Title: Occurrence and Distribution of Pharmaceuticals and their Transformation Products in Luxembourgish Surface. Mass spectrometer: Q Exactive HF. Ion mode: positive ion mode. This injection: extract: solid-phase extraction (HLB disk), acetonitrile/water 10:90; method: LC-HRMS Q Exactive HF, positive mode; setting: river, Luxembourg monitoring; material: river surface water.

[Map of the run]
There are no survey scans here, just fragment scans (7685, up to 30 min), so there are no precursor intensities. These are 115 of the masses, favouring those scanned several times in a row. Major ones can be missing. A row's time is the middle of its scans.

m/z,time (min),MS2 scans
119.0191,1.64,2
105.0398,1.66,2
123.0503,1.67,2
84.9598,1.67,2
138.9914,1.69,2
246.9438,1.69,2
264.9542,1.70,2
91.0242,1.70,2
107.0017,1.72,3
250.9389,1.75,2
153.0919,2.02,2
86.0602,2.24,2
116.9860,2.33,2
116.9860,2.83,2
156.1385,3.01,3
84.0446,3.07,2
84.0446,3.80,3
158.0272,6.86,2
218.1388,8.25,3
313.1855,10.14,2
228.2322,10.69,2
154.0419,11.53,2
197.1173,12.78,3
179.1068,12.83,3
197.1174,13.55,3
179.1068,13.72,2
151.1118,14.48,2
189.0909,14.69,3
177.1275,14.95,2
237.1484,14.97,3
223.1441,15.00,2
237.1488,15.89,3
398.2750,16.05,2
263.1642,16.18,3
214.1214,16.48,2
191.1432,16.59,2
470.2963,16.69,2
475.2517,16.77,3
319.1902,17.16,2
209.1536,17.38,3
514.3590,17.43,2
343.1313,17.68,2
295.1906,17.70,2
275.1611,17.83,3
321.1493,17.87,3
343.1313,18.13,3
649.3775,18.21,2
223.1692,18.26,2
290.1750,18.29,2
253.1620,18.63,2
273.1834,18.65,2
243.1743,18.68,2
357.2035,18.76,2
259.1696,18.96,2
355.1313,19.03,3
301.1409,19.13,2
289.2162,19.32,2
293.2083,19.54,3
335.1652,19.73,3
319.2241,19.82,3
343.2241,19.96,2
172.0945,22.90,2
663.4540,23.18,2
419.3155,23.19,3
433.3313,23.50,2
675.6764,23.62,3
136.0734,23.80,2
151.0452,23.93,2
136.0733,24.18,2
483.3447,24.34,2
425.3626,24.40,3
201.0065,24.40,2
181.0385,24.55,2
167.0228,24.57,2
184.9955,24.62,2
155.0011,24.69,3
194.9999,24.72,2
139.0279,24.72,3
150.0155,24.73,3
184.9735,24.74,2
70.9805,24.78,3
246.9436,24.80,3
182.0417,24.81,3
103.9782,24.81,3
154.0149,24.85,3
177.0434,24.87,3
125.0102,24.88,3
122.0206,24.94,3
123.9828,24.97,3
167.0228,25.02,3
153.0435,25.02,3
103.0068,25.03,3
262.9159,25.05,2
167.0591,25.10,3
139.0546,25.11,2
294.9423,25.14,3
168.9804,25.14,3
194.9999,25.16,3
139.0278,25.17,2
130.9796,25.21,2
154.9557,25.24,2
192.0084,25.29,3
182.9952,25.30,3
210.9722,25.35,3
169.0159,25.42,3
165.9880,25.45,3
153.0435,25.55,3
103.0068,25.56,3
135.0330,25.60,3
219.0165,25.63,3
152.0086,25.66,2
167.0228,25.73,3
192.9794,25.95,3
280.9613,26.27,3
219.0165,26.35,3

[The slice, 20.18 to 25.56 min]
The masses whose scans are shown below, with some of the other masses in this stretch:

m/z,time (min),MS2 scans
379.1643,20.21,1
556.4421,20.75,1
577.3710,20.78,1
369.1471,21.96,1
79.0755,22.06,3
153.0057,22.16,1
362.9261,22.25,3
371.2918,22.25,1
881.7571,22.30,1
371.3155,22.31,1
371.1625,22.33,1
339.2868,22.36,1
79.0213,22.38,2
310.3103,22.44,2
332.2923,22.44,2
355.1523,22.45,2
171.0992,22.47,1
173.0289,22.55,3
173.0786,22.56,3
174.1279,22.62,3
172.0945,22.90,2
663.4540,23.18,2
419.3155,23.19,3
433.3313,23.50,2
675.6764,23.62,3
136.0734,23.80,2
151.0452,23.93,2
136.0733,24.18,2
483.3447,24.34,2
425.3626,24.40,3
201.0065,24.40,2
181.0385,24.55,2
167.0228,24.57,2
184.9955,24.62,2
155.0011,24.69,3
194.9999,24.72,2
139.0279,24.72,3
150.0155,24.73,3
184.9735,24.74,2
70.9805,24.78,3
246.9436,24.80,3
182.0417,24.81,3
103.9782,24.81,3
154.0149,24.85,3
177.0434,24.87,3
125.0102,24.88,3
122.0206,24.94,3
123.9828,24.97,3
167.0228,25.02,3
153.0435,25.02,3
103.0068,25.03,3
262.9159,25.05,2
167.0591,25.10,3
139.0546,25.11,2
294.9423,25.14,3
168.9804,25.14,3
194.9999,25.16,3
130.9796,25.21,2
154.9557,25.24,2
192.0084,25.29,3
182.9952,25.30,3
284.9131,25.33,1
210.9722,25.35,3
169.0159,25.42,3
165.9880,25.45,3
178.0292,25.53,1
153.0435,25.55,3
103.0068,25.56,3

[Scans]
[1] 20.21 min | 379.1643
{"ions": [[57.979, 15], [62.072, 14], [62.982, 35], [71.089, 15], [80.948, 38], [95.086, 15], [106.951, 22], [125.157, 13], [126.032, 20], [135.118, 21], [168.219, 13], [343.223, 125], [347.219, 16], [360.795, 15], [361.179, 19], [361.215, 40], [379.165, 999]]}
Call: Small ions: 135.118 C10H15+, 95.086 C7H11+.

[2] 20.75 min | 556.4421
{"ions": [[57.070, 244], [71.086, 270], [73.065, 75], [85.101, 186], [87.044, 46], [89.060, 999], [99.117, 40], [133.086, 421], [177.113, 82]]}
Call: Likely Octaethylene glycol monododecyl ether, CCCCCCCCCCCCOCCOCCOCCOCCOCCOCCOCCOCCO or a close isomer (C28H58O9, [M+NH4]+). Estimated probability 0.74. Class: Organooxygen compounds.
Fragment ions: 57.070: C4H9+ | 71.086: C5H11+ | 73.065: C4H9O+ | 85.101: C6H13+ | 87.044: C4H7O2+ | 89.060: C4H9O2+ | 99.117: C7H15+ | 133.086: C6H13O3+ | 177.113: C8H17O4+

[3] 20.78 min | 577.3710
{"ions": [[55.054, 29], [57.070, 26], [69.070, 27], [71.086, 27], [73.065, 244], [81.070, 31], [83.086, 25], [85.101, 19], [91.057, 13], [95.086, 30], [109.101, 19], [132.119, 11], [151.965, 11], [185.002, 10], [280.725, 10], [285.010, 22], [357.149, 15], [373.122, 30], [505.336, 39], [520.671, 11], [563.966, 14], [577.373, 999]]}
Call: Appears at about the same time as scan 2, and together they fit one molecule, C28H58O9, as [M+NH4]+ there and [M+K]+ here. That would make the ion C28H58KO9+.
Fragment ions: 55.054: C4H7+ | 57.070: C4H9+ | 69.070: C5H9+ | 71.086: C5H11+ | 73.065: C4H9O+ | 81.070: C6H9+ | 83.086: C6H11+ | 85.101: C6H13+ | 95.086: C7H11+ | 109.101: C8H13+ | 577.373: C28H58KO9+ (precursor)

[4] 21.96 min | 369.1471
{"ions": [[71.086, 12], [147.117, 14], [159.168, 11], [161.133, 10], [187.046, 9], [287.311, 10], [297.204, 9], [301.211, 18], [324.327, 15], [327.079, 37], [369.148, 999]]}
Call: Small ions: 161.133 C12H17+, 147.117 C11H15+, 71.086 C5H11+.

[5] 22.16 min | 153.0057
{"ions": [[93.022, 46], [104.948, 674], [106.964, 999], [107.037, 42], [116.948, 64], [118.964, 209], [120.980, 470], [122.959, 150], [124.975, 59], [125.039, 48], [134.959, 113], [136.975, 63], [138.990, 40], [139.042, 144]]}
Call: Likely inorganic or metal-containing ion. Estimated probability 0.80.

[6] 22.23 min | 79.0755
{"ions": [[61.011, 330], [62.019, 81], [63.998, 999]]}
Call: Ion formula probably C3H11O2+. This ion alone may not settle the call.

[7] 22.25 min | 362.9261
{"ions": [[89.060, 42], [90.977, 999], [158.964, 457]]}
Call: Likely salt cluster ion. Estimated probability 0.94.

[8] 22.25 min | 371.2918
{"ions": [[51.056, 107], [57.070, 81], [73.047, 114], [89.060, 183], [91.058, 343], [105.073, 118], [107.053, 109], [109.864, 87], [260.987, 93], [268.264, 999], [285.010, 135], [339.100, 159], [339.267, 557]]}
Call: Neutral losses: CH4O to 339.267. Small ions: 89.060 C4H9O2+, 57.070 C4H9+.

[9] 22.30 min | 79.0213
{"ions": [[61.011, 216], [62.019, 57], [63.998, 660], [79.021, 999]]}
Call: C2H6OS, seen as [M+H]+; assigned to Dimethyl sulfoxide, C[S+](C)[O-]. Estimated probability 0.90.
Fragment ions: 61.011: C2H5S+ (loss of H2O) | 79.021: C2H7OS+ (precursor)
Possible structures for C2H6OS [M+H]+ (probability): Dimethyl sulfoxide, C[S+](C)[O-], p=0.90 | something else, p=0.10

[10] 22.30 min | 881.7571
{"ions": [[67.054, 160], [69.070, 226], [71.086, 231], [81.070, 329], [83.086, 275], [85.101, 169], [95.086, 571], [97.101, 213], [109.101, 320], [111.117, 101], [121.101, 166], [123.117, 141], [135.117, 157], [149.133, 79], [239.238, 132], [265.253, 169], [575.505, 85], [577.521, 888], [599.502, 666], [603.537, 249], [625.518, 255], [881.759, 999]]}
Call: C55H102NaO6+; most likely C55H102O6 as [M+Na]+. No structure assigned. Estimated probability 0.92. Class: Glycerolipids.
Fragment ions: 67.054: C5H7+ | 69.070: C5H9+ | 71.086: C5H11+ | 81.070: C6H9+ | 83.086: C6H11+ | 85.101: C6H13+ | 95.086: C7H11+ | 97.101: C7H13+ | 109.101: C8H13+ | 111.117: C8H15+ | 121.101: C9H13+ | 123.117: C9H15+ | 135.117: C10H15+ | 149.133: C11H17+ | 239.238: C16H31O+ | 265.253: C18H33O+ | 603.537: C39H71O4+ | 625.518: C39H70NaO4+ | 881.759: C55H102NaO6+ (precursor)

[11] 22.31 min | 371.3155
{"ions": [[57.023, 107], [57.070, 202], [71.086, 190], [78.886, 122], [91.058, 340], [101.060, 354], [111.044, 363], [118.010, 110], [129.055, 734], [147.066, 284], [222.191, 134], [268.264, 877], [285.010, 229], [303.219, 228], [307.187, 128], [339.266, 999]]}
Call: Composition C22H43O4+; not identified further.

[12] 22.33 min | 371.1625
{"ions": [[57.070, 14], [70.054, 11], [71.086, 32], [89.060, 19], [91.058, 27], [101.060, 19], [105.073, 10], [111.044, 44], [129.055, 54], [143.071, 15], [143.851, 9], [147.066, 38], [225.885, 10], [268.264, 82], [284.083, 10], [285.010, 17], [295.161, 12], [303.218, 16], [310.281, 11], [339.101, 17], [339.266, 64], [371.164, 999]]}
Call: Likely siloxane background ion. A better scan would help confirm this. Estimated probability 0.93.

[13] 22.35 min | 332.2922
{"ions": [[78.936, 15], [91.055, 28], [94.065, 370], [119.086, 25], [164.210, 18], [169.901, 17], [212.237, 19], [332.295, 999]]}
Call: Tentatively the lipid FA 20:1 amide (C20H39NO, [M+Na]+). This ion alone may not settle the call. Estimated probability 0.61.
Fragment ions: 91.055: C7H7+ | 94.065: C6H8N+ | 119.086: C9H11+ | 212.237: C14H30N+ | 332.295: C20H39NNaO+ (precursor)

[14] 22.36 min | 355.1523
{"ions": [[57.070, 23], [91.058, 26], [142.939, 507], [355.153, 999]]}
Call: Tentative formulas, best first: C15H32O3PS2+ 0.11.

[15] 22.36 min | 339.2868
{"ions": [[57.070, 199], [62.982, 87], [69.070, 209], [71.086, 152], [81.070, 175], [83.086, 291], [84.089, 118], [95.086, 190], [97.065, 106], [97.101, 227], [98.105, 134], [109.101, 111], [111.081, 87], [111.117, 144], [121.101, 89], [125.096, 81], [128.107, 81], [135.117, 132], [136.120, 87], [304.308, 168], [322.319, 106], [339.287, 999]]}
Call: Small ions: 135.117 C10H15+, 128.107 C7H14NO+, 121.101 C9H13+, 111.117 C8H15+, 111.081 C7H11O+, 109.101 C8H13+, 97.101 C7H13+, 97.065 C6H9O+, 95.086 C7H11+, 83.086 C6H11+, 81.070 C6H9+, 71.086 C5H11+, 69.070 C5H9+, 57.070 C4H9+.

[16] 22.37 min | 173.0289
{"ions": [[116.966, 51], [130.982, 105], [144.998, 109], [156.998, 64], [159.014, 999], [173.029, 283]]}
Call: Neutral losses: C2H4 to 144.998, C3H6 to 130.982.

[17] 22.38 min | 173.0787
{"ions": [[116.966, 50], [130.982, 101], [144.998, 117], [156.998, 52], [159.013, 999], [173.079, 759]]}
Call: Ion formula probably C6H14NaO4+. This ion alone may not settle the call. Some main peaks are unassigned, so the spectrum may be mixed.

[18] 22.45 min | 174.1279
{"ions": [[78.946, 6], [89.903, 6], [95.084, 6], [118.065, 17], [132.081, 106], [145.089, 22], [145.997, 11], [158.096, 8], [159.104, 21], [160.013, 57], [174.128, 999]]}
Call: Tentatively 2,2,4-Trimethyl-1,2-dihydroquinoline, CC1=CC(C)(C)Nc2ccccc21 (C12H15N, [M+H]+). Estimated probability 0.67.
Fragment ions: 118.065: C8H8N+ (loss of C4H8) | 132.081: C9H10N+ (loss of C3H6) | 145.089: C10H11N+• | 158.096: C11H12N+ (loss of CH4) | 159.104: C11H13N+• | 174.128: C12H16N+ (precursor)
Possible structures for C12H15N [M+H]+ (probability): 2,2,4-Trimethyl-1,2-dihydroquinoline, CC1=CC(C)(C)Nc2ccccc21, p=0.67 | something else, p=0.33

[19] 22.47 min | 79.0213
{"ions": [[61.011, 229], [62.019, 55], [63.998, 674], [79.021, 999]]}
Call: C2H6OS, seen as [M+H]+; assigned to Dimethyl sulfoxide, C[S+](C)[O-]. Estimated probability 0.90.
Fragment ions: 61.011: C2H5S+ (loss of H2O) | 79.021: C2H7OS+ (precursor)
Possible structures for C2H6OS [M+H]+ (probability): Dimethyl sulfoxide, C[S+](C)[O-], p=0.90 | something else, p=0.10

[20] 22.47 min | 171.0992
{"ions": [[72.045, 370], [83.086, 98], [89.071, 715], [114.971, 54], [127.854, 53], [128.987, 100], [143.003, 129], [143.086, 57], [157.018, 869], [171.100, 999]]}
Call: Not annotated.

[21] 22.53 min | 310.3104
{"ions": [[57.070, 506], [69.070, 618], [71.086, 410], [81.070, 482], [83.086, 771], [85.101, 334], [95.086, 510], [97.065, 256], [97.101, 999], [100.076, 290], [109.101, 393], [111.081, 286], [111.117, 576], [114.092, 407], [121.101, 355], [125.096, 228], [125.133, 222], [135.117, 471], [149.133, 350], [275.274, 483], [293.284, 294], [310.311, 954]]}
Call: Elutes with scan 13, and together they fit one molecule, C20H39NO, as [M+Na]+ there and [M+H]+ here. That would make the ion C20H40NO+.
Fragment ions: 57.070: C4H9+ | 69.070: C5H9+ | 71.086: C5H11+ | 81.070: C6H9+ | 83.086: C6H11+ | 85.101: C6H13+ | 95.086: C7H11+ | 97.065: C6H9O+ | 97.101: C7H13+ | 100.076: C5H10NO+ | 109.101: C8H13+ | 111.081: C7H11O+ | 111.117: C8H15+ | 114.092: C6H12NO+ | 121.101: C9H13+ | 125.096: C8H13O+ | 125.133: C9H17+ | 135.117: C10H15+ | 149.133: C11H17+ | 275.274: C20H35+ (loss of H2O + NH3) | 293.284: C20H37O+ (loss of NH3) | 310.311: C20H40NO+ (precursor)

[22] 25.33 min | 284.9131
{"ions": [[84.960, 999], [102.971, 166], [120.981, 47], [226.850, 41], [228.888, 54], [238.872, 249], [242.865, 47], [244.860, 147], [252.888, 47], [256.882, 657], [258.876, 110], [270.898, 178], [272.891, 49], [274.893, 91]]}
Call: Likely inorganic or metal-containing ion. Estimated probability 0.80.

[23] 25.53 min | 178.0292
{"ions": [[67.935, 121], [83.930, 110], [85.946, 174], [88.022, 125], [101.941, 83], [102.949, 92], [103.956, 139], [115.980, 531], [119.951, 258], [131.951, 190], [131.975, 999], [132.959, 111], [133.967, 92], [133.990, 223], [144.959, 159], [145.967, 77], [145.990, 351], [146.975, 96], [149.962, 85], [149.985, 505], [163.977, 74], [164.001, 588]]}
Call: Likely inorganic or metal-containing ion. Estimated probability 0.80.

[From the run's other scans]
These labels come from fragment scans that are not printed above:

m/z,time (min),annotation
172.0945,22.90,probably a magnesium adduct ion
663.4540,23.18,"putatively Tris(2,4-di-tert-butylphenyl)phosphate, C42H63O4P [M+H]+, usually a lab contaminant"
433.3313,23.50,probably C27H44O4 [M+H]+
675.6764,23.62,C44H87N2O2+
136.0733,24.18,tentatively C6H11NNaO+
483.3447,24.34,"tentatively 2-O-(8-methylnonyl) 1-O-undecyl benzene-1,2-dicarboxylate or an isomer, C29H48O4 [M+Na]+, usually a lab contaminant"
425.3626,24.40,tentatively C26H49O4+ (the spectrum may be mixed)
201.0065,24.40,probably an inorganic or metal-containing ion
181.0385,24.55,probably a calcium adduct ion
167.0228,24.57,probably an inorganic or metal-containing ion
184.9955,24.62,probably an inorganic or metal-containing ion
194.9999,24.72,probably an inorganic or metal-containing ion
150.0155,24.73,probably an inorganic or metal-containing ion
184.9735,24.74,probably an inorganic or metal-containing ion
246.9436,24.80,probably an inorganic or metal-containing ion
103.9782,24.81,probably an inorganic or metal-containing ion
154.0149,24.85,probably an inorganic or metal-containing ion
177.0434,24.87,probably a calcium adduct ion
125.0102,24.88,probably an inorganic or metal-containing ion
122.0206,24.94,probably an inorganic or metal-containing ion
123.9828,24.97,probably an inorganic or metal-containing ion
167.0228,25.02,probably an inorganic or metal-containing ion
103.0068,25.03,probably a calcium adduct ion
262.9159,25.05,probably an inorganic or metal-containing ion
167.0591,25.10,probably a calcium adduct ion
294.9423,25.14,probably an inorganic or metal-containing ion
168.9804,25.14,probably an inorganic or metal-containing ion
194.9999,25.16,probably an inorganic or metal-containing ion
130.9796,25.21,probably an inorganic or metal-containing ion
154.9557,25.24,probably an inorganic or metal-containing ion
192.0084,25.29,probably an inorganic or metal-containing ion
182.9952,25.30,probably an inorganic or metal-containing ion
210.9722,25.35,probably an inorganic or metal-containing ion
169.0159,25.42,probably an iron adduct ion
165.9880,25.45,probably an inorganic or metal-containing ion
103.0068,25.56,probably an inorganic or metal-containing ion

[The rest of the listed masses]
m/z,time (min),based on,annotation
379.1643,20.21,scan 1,not assigned
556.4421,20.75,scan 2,"likely Octaethylene glycol monododecyl ether or an isomer, C28H58O9 [M+NH4]+, usually a lab contaminant"
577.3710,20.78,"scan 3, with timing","probably [M+K]+ of the molecule that gives 556.4421 (likely Octaethylene glycol monododecyl ether or an isomer), usually a lab contaminant"
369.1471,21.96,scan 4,not assigned
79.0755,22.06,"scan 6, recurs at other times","tentatively C3H11O2+ (perhaps background, or a peak's tail)"
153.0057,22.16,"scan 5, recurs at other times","probably an inorganic or metal-containing ion (perhaps background, or a peak's tail)"
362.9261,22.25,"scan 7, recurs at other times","probably a salt cluster ion (perhaps background, or a peak's tail)"
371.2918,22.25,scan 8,not assigned
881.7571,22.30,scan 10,probably C55H102O6 [M+Na]+
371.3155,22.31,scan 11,probably C22H43O4+
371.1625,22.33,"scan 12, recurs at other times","probably a siloxane background ion (perhaps background, or a peak's tail)"
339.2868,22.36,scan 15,not assigned
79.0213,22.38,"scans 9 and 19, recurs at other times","Dimethyl sulfoxide, C2H6OS [M+H]+, usually a lab contaminant (perhaps background, or a peak's tail)"
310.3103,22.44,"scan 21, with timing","probably [M+H]+ of the molecule that gives 332.2923 (tentatively FA 20:1 amide), usually a lab contaminant"
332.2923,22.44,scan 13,"tentatively FA 20:1 amide, C20H39NO [M+Na]+, usually a lab contaminant"
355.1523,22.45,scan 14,not assigned
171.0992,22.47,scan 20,not assigned
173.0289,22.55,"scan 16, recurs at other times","not assigned (perhaps background, or a peak's tail)"
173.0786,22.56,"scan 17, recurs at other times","tentatively C6H14NaO4+ (the spectrum may be mixed) (perhaps background, or a peak's tail)"
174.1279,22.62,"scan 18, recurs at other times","tentatively 2,2,4-Trimethyl-1,2-dihydroquinoline, C12H15N [M+H]+, usually a lab contaminant (perhaps background, or a peak's tail)"
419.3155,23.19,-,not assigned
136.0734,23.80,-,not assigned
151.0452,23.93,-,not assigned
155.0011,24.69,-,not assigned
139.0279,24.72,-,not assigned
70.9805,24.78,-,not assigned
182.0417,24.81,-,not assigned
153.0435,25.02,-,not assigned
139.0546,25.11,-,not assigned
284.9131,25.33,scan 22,probably an inorganic or metal-containing ion
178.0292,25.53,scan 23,probably an inorganic or metal-containing ion
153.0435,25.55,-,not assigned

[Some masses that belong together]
- At 20.75 min, 2 masses probably come from one molecule, likely Octaethylene glycol monododecyl ether or an isomer (C28H58O9), usually a lab contaminant: 556.4421 [M+NH4]+ and 577.3710 [M+K]+.
- At 22.44 min, 2 masses probably come from one molecule, tentatively FA 20:1 amide (C20H39NO), usually a lab contaminant: 332.2923 [M+Na]+ and 310.3103 [M+H]+.